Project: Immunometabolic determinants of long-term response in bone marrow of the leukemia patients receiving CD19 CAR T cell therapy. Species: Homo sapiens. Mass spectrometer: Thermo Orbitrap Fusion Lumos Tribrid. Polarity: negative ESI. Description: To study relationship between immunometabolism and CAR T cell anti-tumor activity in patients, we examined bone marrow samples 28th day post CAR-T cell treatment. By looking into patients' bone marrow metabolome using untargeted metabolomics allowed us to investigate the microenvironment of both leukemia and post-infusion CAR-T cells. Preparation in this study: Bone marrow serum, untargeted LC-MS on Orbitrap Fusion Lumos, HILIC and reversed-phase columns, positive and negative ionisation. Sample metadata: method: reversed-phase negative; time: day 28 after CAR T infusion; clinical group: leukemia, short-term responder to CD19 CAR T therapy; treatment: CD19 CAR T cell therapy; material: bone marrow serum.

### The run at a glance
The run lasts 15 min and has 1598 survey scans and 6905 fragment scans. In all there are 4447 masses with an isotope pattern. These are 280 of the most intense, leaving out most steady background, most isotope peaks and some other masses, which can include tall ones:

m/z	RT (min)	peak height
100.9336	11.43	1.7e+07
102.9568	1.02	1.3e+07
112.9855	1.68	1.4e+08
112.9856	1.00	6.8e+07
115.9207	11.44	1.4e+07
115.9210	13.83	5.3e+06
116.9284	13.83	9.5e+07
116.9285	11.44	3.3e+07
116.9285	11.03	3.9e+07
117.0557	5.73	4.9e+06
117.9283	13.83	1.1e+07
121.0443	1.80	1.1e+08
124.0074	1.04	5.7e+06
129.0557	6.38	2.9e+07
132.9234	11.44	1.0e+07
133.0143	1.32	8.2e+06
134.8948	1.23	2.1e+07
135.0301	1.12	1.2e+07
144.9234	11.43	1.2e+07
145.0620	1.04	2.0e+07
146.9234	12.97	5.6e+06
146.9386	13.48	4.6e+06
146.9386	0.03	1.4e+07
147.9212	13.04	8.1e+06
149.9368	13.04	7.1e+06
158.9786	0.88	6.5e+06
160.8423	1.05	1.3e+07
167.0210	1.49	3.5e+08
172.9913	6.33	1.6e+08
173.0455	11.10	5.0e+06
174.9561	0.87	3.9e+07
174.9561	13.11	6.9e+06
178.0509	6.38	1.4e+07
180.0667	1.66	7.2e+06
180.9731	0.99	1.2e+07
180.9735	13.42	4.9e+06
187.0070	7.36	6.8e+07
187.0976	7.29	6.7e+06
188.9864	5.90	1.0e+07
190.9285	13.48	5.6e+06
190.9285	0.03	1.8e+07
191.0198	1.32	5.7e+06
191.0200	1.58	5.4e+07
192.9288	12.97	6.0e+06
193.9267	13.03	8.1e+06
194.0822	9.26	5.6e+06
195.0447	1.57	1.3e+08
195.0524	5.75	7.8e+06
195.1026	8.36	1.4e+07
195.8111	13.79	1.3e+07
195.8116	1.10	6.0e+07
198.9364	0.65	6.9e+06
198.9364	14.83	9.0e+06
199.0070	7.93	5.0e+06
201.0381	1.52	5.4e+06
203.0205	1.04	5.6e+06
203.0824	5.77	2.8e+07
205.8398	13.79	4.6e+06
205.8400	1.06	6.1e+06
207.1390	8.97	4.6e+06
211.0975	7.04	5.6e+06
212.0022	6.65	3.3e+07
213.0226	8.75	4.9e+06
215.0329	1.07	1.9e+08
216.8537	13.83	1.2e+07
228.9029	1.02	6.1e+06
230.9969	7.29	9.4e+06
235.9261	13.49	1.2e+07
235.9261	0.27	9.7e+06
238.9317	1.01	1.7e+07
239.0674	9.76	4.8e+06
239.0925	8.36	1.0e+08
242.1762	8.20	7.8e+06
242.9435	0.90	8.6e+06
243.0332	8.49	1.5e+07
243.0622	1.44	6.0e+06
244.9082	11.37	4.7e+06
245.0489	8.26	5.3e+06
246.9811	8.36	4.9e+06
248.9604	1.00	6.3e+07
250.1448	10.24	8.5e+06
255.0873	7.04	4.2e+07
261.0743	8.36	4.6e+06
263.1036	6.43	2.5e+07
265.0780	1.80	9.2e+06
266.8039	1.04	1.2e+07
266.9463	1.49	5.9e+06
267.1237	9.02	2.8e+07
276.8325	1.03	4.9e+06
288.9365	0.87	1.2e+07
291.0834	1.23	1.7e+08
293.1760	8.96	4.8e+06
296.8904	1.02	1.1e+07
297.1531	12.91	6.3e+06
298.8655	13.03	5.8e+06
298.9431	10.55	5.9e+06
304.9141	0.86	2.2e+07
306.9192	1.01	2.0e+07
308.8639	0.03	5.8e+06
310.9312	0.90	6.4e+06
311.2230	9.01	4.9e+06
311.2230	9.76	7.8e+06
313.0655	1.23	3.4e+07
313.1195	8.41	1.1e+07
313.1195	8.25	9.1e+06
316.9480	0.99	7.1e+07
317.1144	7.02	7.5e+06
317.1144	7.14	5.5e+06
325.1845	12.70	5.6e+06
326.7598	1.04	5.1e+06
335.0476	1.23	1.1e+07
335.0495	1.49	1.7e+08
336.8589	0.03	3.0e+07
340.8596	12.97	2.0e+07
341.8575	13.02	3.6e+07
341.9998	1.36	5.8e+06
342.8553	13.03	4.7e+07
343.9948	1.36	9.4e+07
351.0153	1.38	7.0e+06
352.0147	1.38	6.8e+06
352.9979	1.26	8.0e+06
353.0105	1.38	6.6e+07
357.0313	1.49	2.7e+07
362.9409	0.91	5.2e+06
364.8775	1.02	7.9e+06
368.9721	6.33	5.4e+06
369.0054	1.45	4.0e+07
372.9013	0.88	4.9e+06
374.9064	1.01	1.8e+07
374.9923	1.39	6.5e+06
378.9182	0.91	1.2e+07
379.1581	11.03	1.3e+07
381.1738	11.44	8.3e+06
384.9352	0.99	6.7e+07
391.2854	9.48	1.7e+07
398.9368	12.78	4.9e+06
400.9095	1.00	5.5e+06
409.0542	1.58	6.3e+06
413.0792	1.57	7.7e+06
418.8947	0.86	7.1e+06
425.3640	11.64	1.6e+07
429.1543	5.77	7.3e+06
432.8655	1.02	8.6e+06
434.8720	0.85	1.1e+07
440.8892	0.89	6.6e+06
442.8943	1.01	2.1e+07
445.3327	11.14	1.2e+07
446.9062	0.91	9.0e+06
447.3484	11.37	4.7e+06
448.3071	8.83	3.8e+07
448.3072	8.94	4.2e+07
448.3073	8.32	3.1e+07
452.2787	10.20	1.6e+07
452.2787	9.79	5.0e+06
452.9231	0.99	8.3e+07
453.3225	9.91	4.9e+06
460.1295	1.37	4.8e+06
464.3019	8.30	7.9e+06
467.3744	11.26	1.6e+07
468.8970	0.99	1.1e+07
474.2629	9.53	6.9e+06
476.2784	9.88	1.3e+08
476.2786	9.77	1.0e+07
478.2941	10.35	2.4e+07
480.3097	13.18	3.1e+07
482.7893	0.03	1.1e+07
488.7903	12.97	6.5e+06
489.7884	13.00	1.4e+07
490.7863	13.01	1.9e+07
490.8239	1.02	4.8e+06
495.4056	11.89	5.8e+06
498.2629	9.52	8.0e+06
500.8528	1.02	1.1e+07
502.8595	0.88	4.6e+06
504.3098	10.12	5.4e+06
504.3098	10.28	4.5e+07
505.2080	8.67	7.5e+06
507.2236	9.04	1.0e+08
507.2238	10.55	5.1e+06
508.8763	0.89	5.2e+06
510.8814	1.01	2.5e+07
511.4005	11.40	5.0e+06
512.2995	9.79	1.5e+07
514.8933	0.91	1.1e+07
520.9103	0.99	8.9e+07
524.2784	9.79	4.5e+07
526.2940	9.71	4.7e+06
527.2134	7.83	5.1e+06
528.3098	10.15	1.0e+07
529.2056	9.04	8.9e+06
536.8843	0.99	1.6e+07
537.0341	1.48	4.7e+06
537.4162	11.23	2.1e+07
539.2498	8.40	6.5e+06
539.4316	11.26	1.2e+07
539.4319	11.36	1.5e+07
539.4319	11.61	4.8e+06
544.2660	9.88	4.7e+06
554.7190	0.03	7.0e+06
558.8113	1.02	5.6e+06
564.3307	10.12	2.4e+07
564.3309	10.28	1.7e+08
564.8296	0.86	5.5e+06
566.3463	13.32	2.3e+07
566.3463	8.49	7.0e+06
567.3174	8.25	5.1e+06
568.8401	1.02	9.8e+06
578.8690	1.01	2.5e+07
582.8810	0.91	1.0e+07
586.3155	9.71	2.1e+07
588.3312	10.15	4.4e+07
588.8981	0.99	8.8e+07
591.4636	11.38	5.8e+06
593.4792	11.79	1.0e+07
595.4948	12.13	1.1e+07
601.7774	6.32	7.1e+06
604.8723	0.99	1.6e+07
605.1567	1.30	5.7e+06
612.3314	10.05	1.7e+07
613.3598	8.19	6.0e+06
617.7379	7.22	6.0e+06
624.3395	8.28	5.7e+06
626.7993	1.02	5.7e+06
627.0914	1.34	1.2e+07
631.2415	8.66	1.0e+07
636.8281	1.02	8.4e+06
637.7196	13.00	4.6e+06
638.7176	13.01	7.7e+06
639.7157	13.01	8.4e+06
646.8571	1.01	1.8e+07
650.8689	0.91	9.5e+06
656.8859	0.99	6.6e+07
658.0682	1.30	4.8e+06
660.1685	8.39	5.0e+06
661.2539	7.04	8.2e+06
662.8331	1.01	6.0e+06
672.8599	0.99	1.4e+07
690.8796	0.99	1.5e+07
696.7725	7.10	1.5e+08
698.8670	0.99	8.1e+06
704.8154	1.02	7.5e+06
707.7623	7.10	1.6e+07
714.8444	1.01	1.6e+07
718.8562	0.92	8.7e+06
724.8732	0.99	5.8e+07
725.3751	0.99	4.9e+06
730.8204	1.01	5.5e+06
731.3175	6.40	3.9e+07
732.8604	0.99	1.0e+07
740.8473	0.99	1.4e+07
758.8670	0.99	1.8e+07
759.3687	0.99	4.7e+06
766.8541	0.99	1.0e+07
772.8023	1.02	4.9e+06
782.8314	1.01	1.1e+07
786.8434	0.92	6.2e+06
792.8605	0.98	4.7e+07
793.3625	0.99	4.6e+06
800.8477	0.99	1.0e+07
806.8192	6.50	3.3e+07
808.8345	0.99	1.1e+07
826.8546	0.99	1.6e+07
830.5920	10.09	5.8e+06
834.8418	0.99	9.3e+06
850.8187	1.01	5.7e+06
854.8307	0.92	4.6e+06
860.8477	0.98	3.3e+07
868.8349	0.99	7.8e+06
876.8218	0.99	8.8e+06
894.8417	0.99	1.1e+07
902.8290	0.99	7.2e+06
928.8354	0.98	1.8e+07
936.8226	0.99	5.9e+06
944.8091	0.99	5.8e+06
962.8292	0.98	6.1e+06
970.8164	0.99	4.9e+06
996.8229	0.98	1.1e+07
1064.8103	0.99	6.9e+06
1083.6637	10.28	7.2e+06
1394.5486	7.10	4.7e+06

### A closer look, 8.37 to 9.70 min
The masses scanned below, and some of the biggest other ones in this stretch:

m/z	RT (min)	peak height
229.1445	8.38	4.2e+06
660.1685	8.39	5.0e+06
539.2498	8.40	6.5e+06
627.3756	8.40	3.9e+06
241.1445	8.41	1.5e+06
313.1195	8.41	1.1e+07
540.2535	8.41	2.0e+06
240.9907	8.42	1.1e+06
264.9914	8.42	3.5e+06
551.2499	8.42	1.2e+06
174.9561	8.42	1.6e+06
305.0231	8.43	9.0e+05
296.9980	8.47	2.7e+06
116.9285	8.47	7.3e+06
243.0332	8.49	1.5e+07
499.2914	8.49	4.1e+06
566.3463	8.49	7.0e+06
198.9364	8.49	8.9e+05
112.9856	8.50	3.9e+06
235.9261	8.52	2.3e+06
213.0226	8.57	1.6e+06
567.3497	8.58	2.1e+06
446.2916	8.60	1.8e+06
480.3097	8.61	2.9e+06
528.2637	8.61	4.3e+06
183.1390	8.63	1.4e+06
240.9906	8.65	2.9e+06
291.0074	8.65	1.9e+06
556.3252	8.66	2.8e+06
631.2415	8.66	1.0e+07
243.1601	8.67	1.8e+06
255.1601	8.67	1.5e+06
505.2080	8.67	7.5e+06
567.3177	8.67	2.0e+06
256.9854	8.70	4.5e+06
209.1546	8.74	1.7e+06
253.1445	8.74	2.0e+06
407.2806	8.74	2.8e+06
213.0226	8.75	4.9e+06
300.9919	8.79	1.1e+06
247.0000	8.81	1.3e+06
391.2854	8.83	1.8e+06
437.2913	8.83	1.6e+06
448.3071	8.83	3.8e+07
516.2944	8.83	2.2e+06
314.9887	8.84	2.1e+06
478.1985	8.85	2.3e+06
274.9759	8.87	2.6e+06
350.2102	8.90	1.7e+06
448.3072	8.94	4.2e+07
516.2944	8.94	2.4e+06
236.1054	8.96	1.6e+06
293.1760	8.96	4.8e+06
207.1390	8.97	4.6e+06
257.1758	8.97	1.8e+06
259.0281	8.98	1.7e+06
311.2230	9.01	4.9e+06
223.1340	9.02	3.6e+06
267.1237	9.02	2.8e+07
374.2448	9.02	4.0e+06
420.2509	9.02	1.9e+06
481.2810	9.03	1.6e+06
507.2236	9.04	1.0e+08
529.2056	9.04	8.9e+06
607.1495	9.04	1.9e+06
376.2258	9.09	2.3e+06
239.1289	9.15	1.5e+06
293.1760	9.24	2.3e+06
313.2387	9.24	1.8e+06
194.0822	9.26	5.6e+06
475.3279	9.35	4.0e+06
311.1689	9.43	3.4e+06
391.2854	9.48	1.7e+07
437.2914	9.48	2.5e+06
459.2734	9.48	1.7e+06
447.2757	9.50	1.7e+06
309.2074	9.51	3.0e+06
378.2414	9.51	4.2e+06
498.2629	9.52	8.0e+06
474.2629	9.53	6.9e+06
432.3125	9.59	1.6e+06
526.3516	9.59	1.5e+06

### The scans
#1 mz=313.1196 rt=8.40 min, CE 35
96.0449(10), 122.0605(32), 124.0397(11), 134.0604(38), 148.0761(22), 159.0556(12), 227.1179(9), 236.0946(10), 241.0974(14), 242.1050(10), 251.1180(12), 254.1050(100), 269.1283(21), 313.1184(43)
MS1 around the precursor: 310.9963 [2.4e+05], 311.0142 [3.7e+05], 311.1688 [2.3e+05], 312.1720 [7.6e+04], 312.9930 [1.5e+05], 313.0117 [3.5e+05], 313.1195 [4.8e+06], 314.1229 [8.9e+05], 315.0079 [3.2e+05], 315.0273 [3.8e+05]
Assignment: Fragment formulas: 134.0604 C8H8NO-, 122.0605 C7H8NO-. Likely formula C17H18N2O4 ([M-H]-, ion C17H17N2O4-). Estimated probability 0.86.
Structure candidates for C17H18N2O4 [M-H]-, most likely first:
C=CC1=C(C)C(=O)NC1=Cc1[nH]c(C=O)c(CCC(=O)O)c1C 11%
C=CC1=C(C)C(=Cc2[nH]c(C=O)c(CCC(=O)O)c2C)NC1=O 9%
not listed 80%

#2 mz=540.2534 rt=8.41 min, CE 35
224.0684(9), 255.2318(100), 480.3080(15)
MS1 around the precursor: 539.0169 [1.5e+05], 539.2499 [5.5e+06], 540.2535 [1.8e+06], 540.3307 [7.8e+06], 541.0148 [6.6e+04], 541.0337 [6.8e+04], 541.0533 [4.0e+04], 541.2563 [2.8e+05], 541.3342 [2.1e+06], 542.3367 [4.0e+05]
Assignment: Likely formula C27H40O11 ([M-H]-, ion C27H39O11-). What was isolated is the M+1 isotope of that ion. Estimated probability 0.87. The spectrum may be mixed.

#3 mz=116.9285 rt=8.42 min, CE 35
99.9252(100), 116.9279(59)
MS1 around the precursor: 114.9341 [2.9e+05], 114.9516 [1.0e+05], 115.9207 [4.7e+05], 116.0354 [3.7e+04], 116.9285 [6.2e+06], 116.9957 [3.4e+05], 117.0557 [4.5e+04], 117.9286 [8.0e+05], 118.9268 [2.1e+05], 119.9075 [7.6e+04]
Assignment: Likely inorganic or metal-containing ion. A better scan would help confirm this. Estimated probability 0.78.

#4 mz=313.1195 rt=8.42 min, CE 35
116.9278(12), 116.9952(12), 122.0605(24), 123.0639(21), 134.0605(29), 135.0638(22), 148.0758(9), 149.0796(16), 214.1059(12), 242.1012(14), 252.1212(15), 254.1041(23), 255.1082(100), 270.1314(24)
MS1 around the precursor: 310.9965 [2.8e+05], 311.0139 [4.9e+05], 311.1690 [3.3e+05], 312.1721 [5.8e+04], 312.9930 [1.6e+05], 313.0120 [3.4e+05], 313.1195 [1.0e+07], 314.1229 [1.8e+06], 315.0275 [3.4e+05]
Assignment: Ion formula probably C17H17N2O4-. A better scan would help confirm this. Some main peaks are unassigned, so the spectrum may be mixed.

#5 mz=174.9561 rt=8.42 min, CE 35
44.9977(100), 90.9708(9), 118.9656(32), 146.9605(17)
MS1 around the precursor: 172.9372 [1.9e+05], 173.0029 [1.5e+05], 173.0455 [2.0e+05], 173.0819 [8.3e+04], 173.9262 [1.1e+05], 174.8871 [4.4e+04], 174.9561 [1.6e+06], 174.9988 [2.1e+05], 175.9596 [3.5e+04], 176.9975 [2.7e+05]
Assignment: Likely inorganic or metal-containing ion. Estimated probability 0.80.

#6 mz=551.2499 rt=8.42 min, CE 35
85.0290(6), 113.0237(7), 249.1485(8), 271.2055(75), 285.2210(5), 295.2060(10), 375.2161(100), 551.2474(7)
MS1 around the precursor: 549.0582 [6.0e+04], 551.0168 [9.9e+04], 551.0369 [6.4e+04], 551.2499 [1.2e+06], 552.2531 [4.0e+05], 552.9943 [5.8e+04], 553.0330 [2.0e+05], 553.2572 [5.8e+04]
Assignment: Losses from the precursor: C6H8O6 to 375.2161.

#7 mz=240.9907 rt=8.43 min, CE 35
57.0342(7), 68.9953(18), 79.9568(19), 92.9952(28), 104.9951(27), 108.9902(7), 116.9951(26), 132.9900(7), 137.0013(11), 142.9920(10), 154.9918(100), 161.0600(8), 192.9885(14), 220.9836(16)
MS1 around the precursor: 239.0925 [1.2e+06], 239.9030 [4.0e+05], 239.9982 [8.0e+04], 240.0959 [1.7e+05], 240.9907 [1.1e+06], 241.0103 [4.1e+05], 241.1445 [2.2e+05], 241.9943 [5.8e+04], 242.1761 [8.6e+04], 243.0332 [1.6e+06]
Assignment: Losses from the precursor: HF to 220.9836.

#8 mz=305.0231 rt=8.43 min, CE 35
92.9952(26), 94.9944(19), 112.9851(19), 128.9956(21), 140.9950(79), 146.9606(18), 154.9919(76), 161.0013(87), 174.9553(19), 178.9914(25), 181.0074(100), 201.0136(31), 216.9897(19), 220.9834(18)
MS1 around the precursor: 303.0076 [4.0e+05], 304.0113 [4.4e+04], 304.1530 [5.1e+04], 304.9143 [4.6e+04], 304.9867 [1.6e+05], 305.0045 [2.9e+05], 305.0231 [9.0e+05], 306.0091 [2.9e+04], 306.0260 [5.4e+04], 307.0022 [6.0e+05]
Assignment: Likely salt cluster ion: C8H12O8Na3-. A better scan would help confirm this. Estimated probability 0.94.

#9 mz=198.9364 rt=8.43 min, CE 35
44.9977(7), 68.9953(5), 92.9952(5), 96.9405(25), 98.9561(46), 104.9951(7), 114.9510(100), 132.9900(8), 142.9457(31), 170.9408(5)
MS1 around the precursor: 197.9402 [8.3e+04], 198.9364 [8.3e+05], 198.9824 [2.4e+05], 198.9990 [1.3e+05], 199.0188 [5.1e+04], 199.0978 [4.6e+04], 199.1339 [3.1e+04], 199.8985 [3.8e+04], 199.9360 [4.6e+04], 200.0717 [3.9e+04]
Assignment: Likely inorganic or metal-containing ion. Estimated probability 0.80.

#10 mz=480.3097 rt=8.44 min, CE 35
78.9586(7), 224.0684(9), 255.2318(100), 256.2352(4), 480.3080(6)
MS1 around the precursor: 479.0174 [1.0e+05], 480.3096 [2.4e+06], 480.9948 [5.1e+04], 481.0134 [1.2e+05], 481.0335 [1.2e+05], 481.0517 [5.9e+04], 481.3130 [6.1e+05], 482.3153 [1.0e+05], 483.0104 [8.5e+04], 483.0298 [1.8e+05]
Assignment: Likely formula C23H48NO7P ([M-H]-, ion C23H47NO7P-). Estimated probability 0.99. Likely class: Glycerophospholipids.

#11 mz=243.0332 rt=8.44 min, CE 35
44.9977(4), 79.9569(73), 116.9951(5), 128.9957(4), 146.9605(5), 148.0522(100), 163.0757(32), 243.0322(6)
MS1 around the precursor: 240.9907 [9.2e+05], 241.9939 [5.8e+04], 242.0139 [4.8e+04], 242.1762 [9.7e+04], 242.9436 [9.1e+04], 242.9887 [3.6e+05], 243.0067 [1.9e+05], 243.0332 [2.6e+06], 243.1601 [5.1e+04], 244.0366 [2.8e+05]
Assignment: Assigned product ions: 163.0757 C10H11O2-, 44.9977 CHO2-. Likely formula C10H12O5S ([M-H]-, ion C10H11O5S-). Estimated probability 0.99. Likely class: Organic sulfuric acids and derivatives.
Structure candidates for C10H12O5S [M-H]-, most likely first:
eugenol sulfate, C=CCc1ccc(OS(=O)(=O)O)c(OC)c1 23%
not listed 77%

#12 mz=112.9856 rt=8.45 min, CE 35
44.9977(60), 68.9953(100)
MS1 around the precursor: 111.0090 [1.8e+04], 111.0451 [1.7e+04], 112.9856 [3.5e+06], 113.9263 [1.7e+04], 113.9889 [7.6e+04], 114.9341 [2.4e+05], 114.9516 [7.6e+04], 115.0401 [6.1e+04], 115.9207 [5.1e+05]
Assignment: Losses from the precursor: CO2 to 68.9953. [M-H]- of C2HF3O2, probably Trifluoroacetic acid, O=C(O)C(F)(F)F. Estimated probability 0.81. Likely class: Carboxylic acids and derivatives.
Structure candidates for C2HF3O2 [M-H]-, most likely first:
Trifluoroacetic acid, O=C(O)C(F)(F)F 81%
not listed 19%

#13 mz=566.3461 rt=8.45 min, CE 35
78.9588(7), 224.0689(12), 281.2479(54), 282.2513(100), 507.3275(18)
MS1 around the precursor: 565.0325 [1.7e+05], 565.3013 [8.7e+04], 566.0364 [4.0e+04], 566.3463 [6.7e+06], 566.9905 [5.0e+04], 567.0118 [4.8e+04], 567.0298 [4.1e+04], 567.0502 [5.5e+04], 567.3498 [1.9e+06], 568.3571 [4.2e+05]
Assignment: Peaks explained: 281.2479 C18H33O2-, 224.0689 C7H15NO5P-, 78.9588 O3P-. The ion is C27H53NO9P-. Some main peaks are unassigned, so the spectrum may be mixed.

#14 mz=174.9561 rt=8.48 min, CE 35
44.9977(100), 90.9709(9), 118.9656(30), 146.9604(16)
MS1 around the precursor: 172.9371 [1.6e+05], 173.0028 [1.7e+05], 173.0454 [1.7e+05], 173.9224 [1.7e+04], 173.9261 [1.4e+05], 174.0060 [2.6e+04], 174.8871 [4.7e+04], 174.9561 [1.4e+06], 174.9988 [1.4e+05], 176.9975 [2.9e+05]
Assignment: Likely inorganic or metal-containing ion. Estimated probability 0.80.

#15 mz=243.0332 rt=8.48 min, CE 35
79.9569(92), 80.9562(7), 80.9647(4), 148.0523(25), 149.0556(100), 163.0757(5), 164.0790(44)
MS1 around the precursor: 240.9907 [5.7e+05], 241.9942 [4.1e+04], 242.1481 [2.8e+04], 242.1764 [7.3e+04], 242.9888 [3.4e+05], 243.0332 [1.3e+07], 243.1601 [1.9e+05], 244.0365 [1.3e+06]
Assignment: Likely formula C10H12O5S ([M-H]-, ion C10H11O5S-). Some main peaks are unassigned, so the spectrum may be mixed.

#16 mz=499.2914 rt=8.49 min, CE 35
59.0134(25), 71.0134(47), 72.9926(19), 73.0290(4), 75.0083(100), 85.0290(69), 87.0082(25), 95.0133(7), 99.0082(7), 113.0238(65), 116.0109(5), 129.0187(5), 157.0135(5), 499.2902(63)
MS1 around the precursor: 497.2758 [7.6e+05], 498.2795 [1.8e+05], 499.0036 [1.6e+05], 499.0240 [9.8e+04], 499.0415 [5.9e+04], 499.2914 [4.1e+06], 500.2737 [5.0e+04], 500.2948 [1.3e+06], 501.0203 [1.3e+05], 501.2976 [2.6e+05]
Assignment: Fragment formulas: 85.0290 C4H5O2-, 75.0083 C2H3O3-. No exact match. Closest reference: a known compound, CC(=O)OC(COC1OC(CO)C(O)C(O)C1O)C1(C)C=C2CCC3C(C)(C)C(O)CCC3(C)C2CC1 ([M-H]- 525.3069), shifted by -26.0157 (-C2H2). Formula C26H44O9, [M-H]-. Treat the relationship as a lead only.

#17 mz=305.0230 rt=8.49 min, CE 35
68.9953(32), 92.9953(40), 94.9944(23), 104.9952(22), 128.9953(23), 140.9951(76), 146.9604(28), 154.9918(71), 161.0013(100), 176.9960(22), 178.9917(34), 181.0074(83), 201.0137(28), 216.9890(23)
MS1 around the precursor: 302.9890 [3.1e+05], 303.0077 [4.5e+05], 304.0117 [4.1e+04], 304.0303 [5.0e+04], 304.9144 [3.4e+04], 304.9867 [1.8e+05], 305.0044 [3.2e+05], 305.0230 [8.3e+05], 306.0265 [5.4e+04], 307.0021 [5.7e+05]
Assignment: Likely salt cluster ion: C8H12O8Na3-. A better scan would help confirm this. Estimated probability 0.94.

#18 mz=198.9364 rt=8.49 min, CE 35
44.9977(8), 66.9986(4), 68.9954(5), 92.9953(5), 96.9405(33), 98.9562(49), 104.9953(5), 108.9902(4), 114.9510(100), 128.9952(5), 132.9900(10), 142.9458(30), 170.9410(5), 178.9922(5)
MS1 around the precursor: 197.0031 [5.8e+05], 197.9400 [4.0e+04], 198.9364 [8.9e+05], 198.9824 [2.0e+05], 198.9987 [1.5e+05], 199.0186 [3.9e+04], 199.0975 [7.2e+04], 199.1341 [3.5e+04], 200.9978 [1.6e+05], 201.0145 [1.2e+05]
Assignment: Likely inorganic or metal-containing ion. Estimated probability 0.80.

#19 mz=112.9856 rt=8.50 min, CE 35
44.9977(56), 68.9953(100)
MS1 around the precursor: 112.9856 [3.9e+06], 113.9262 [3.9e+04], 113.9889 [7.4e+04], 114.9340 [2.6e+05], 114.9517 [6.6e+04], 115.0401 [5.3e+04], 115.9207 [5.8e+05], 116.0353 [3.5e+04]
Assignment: Losses from the precursor: CO2 to 68.9953. [M-H]- of C2HF3O2, probably Trifluoroacetic acid, O=C(O)C(F)(F)F. Estimated probability 0.81. Likely class: Carboxylic acids and derivatives.
Structure candidates for C2HF3O2 [M-H]-, most likely first:
Trifluoroacetic acid, O=C(O)C(F)(F)F 81%
not listed 19%

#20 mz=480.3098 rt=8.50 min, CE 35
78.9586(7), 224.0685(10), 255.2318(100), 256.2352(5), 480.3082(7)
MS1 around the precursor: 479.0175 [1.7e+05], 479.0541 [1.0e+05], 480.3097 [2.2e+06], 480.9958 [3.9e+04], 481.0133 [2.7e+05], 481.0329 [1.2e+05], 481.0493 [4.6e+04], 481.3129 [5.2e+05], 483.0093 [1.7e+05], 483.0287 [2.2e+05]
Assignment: Fragments: 255.2318 C16H31O2-, 224.0685 C7H15NO5P-, 78.9586 O3P-. Likely formula C23H48NO7P ([M-H]-, ion C23H47NO7P-). Estimated probability 0.99. Likely class: Glycerophospholipids.

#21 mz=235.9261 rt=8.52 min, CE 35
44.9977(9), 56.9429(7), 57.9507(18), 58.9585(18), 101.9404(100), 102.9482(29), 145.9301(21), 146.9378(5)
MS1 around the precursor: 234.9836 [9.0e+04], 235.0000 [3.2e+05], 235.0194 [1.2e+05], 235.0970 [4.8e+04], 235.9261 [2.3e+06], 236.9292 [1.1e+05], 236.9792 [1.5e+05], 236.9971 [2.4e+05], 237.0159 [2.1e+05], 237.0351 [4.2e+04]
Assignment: Likely inorganic or metal-containing ion. Estimated probability 0.80.

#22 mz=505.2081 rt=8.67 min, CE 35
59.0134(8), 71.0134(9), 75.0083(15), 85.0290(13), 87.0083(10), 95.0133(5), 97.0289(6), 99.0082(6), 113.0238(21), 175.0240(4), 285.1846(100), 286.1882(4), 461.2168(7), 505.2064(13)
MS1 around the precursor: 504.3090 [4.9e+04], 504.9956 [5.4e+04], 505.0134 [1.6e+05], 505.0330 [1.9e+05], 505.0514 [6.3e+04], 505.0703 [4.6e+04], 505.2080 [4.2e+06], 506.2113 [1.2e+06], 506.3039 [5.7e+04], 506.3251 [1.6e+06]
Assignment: Peaks explained: 285.1846 C19H25O2-, 113.0238 C5H5O3-, 87.0083 C3H3O3-, 85.0290 C4H5O2-, 75.0083 C2H3O3-, 71.0134 C3H3O2-. Likely formula C26H34O10 ([M-H]-, ion C26H33O10-). Estimated probability 0.89.

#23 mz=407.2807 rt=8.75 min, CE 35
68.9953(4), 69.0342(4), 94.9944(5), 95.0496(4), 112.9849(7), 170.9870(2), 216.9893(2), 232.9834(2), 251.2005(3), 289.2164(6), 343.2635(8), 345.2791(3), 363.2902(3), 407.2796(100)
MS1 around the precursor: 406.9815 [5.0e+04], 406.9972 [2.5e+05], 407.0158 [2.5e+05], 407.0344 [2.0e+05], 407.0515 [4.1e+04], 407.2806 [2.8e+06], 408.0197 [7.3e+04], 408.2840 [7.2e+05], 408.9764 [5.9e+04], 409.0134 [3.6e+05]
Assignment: Losses from the precursor: CH2O2 + H2O to 343.2635. Assigned product ions: 289.2164 C19H29O2-, 251.2005 C16H27O2-, 95.0496 C6H7O-, 69.0342 C4H5O-. The ion is C24H39O5-.

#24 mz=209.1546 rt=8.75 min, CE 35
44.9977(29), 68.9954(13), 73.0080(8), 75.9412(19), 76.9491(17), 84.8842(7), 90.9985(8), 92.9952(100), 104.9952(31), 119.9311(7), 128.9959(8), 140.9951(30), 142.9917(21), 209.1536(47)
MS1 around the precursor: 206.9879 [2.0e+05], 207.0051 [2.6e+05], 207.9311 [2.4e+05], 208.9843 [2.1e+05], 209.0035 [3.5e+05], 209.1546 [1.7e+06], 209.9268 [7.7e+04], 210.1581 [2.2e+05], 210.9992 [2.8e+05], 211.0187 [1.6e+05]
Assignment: The ion is C13H21O2-. Possibly formed in the source. Some main peaks are unassigned, so the spectrum may be mixed.

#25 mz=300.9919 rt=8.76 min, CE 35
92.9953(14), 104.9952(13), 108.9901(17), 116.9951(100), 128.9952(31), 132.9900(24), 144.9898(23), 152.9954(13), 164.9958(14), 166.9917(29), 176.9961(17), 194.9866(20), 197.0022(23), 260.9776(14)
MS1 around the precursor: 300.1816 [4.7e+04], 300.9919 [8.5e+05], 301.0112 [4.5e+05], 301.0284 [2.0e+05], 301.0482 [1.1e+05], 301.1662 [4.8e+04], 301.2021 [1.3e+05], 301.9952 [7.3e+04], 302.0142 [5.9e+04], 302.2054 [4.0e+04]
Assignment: Unassigned. The spectrum may be mixed.

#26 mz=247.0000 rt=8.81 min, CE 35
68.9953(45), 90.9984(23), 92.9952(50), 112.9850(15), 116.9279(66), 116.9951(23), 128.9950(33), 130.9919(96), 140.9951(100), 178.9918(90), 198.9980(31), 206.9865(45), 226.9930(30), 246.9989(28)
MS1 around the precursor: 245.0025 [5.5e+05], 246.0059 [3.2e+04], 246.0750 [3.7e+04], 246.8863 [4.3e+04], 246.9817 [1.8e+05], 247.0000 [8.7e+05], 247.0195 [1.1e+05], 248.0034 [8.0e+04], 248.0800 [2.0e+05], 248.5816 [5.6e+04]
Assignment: Losses from the precursor: HF to 226.9930. Likely formula C8H3F7O ([M-H]-, ion C8H2F7O-). Estimated probability 0.87.
Structure candidates for C8H3F7O [M-H]-, most likely first:
4-fluoro-3,5-bis(trifluoromethyl)phenol, Oc1cc(C(F)(F)F)c(F)c(C(F)(F)F)c1 10%
2-fluoro-3,5-bis(trifluoromethyl)phenol, Oc1cc(C(F)(F)F)cc(C(F)(F)F)c1F 8%
3-fluoro-4,5-bis(trifluoromethyl)phenol, Oc1cc(F)c(C(F)(F)F)c(C(F)(F)F)c1 7%
2-fluoro-3,4-bis(trifluoromethyl)phenol, Oc1ccc(C(F)(F)F)c(C(F)(F)F)c1F 4%
3-fluoro-2,5-bis(trifluoromethyl)phenol, Oc1cc(C(F)(F)F)cc(F)c1C(F)(F)F 4%
not listed 67%

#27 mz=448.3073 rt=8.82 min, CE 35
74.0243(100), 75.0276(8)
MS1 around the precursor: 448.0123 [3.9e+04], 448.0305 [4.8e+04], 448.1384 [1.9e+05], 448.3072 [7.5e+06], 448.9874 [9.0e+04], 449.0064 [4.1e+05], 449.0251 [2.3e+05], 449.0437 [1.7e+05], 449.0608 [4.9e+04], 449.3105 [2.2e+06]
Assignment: Likely Glycoursodeoxycholic acid, CC(CCC(=O)NCC(=O)O)C1CCC2C3C(O)CC4CC(O)CCC4(C)C3CCC12C or a close isomer (C26H43NO5, [M-H]-). Estimated probability 0.79. Likely class: Steroids and steroid derivatives.

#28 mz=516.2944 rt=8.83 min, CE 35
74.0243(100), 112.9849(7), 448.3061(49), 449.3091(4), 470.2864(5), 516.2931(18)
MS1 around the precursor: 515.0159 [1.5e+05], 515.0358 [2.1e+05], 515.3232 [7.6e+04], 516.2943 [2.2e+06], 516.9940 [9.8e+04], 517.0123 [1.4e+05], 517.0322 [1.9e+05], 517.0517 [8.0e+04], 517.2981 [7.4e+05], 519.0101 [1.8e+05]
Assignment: Appears at about the same time as scan 27, and the two masses fit one molecule, C26H43NO5, as [M-H]- there and [M-H+HCOONa]- here. That would make the ion C27H43NNaO7-.

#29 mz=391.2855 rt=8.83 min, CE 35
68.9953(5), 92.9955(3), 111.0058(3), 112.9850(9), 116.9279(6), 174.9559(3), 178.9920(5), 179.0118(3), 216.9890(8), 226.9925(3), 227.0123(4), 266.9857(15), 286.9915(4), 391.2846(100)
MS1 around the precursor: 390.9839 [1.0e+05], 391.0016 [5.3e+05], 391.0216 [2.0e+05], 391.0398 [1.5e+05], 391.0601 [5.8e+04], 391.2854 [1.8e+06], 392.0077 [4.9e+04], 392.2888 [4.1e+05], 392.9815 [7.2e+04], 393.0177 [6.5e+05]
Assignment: Ion formula probably C24H39O4-. This ion alone may not settle the call.

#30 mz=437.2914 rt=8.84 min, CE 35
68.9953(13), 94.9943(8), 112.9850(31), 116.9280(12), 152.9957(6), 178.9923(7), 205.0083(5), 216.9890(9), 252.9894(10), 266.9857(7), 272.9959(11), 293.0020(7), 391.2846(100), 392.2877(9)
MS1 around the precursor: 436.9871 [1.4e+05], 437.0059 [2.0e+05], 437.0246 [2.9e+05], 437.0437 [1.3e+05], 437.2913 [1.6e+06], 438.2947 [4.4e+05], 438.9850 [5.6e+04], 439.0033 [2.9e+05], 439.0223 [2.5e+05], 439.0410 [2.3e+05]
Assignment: Losses from the precursor: CH2O2 to 391.2846. The ion is C25H41O6-.

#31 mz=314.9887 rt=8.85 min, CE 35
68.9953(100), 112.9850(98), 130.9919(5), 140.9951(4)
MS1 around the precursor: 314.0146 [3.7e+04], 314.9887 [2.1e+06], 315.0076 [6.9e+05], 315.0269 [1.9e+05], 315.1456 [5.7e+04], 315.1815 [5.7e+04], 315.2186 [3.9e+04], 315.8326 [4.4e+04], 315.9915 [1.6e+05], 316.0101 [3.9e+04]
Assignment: Ion formula probably C9H3F7NaO3-. This ion alone may not settle the call. Estimated probability 0.51.

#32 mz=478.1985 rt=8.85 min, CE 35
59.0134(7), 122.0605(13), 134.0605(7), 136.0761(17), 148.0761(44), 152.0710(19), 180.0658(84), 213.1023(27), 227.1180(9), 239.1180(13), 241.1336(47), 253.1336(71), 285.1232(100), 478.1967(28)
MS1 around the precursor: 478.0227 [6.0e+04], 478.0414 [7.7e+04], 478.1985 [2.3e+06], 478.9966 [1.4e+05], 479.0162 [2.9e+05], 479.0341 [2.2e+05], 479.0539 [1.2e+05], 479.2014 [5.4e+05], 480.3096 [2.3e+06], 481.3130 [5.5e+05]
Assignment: Peaks explained: 285.1232 C16H17N2O3-, 253.1336 C16H17N2O-, 241.1336 C15H17N2O-, 213.1023 C13H13N2O-, 180.0658 C9H10NO3-, 148.0761 C9H10NO-. Likely formula C26H29N3O6 ([M-H]-, ion C26H28N3O6-). Estimated probability 1.00. Likely class: Tetrapyrroles and derivatives.
Structure candidates for C26H29N3O6 [M-H]-, most likely first:
C=CC1=C(C)C(=Cc2[nH]c(Cc3[nH]c(C=O)c(C)c3CCC(=O)O)c(CCC(=O)O)c2C)NC1=O 11%
C=CC1=C(C)C(=O)NC1=Cc1[nH]c(Cc2[nH]c(C=O)c(C)c2CCC(=O)O)c(CCC(=O)O)c1C 8%
not listed 81%

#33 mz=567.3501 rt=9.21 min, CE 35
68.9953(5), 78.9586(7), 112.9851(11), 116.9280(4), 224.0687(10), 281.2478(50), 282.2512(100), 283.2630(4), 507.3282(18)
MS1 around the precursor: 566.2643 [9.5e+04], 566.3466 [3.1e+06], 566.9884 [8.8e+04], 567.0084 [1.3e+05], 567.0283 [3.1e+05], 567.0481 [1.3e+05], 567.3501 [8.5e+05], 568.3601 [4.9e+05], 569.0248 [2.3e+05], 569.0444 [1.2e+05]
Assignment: The ion is C27H53NO9P-. What was isolated is the M+1 isotope of that ion.

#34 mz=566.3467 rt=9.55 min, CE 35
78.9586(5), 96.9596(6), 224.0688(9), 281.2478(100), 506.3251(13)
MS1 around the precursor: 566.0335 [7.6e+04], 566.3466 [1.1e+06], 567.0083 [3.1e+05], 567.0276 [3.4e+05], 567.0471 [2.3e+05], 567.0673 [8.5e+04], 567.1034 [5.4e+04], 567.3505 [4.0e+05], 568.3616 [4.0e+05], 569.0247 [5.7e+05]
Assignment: Lipid: LPC 18:1 (C26H52NO7P, [M+HCOO]-).

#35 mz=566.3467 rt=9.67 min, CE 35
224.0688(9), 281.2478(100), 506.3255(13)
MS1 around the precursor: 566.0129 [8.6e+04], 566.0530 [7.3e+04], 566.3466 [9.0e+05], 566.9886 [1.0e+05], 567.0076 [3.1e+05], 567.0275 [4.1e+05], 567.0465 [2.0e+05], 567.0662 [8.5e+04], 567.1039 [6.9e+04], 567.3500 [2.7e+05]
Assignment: Likely formula C26H52NO7P ([M+HCOO]-, ion C27H53NO9P-). Estimated probability 0.99. Likely class: Glycerophospholipids.

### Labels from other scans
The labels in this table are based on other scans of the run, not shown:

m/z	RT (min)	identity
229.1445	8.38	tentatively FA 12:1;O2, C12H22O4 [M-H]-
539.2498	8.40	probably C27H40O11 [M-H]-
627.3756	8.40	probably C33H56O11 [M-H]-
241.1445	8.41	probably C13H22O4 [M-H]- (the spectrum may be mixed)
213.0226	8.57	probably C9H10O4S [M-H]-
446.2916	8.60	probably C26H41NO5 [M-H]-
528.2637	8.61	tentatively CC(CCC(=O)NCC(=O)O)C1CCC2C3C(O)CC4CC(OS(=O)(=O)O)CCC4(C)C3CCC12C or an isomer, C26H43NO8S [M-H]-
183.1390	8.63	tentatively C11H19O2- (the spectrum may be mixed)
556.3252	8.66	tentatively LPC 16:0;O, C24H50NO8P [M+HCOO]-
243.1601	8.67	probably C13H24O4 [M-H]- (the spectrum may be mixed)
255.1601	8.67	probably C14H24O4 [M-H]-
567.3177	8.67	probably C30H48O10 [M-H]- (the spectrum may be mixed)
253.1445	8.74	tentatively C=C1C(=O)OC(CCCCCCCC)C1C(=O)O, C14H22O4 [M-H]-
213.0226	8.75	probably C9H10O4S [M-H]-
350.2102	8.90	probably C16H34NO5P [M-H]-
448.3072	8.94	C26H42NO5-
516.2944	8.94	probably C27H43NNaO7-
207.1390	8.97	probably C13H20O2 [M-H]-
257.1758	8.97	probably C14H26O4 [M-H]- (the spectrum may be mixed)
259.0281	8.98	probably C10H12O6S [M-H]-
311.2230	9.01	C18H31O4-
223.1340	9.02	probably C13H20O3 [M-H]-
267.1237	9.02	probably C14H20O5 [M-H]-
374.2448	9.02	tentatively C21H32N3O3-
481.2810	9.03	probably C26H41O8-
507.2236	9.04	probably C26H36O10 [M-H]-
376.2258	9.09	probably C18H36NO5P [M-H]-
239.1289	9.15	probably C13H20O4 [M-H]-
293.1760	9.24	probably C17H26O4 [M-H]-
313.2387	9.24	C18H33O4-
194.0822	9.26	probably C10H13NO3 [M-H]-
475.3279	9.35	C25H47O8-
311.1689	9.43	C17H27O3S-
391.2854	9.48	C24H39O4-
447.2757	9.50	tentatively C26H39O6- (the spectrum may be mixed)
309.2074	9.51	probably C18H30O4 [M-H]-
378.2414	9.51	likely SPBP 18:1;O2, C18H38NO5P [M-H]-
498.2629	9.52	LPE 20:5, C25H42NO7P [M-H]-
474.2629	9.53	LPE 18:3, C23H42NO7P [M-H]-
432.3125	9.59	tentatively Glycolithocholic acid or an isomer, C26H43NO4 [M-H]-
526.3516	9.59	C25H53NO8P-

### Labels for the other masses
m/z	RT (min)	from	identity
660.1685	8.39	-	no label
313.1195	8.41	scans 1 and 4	probably C17H18N2O4 [M-H]-
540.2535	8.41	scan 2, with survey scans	probably an isotope peak of 539.2498
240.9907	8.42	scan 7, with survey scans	probably an isotope peak of 238.9949
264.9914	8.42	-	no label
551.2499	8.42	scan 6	no label
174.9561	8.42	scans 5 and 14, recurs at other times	probably an inorganic or metal-containing ion (perhaps background, or a peak's tail)
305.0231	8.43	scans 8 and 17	probably a salt cluster ion
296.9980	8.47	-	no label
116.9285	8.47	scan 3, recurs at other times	probably an inorganic or metal-containing ion (perhaps background, or a peak's tail)
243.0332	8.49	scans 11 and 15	probably C10H12O5S [M-H]-
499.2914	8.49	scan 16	probably C26H44O9 [M-H]-
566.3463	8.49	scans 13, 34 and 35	LPC 18:1, C26H52NO7P [M+HCOO]-
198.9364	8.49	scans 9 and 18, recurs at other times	probably an inorganic or metal-containing ion (perhaps background, or a peak's tail)
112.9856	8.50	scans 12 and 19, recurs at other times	likely Trifluoroacetic acid, C2HF3O2 [M-H]-, usually a lab contaminant (perhaps background, or a peak's tail)
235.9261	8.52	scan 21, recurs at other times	probably an inorganic or metal-containing ion (perhaps background, or a peak's tail)
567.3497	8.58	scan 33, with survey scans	probably an isotope peak of 566.3463
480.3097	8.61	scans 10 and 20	probably C23H48NO7P [M-H]-
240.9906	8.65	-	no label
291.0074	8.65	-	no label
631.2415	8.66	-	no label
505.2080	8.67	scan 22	probably C26H34O10 [M-H]-
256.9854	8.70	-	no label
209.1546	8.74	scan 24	probably C13H21O2- (the spectrum may be mixed)
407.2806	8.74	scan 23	probably C24H39O5-
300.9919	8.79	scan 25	no label
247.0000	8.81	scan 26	probably C8H3F7O [M-H]-
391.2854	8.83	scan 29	tentatively C24H39O4-
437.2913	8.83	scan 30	probably C25H41O6-
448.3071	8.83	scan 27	likely Glycoursodeoxycholic acid or an isomer, C26H43NO5 [M-H]-
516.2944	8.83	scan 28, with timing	probably [M-H+HCOONa]- of the molecule that gives 448.3071 (likely Glycoursodeoxycholic acid or an isomer)
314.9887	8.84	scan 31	tentatively C9H3F7NaO3-
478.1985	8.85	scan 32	probably C26H29N3O6 [M-H]-
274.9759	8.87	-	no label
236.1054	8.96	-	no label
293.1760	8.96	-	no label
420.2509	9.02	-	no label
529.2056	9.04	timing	probably [M+Na-2H]- of the molecule that gives 507.2236 (C26H36O10)
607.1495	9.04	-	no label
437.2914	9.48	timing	probably [M+HCOO]- of the molecule that gives 391.2854 (C24H40O4)
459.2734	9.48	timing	probably [M-H+HCOONa]- of the molecule that gives 391.2854 (C24H40O4)

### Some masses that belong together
- At 8.83 min, 2 masses probably come from one molecule, likely Glycoursodeoxycholic acid or an isomer (C26H43NO5): 448.3071 [M-H]- and 516.2944 [M-H+HCOONa]-.
- At 9.04 min, 2 masses probably come from one molecule, C26H36O10: 507.2236 [M-H]- and 529.2056 [M+Na-2H]-.
- At 9.48 min, 3 masses probably come from one molecule, C24H40O4: 391.2854 [M-H]-, 437.2914 [M+HCOO]- and 459.2734 [M-H+HCOONa]-.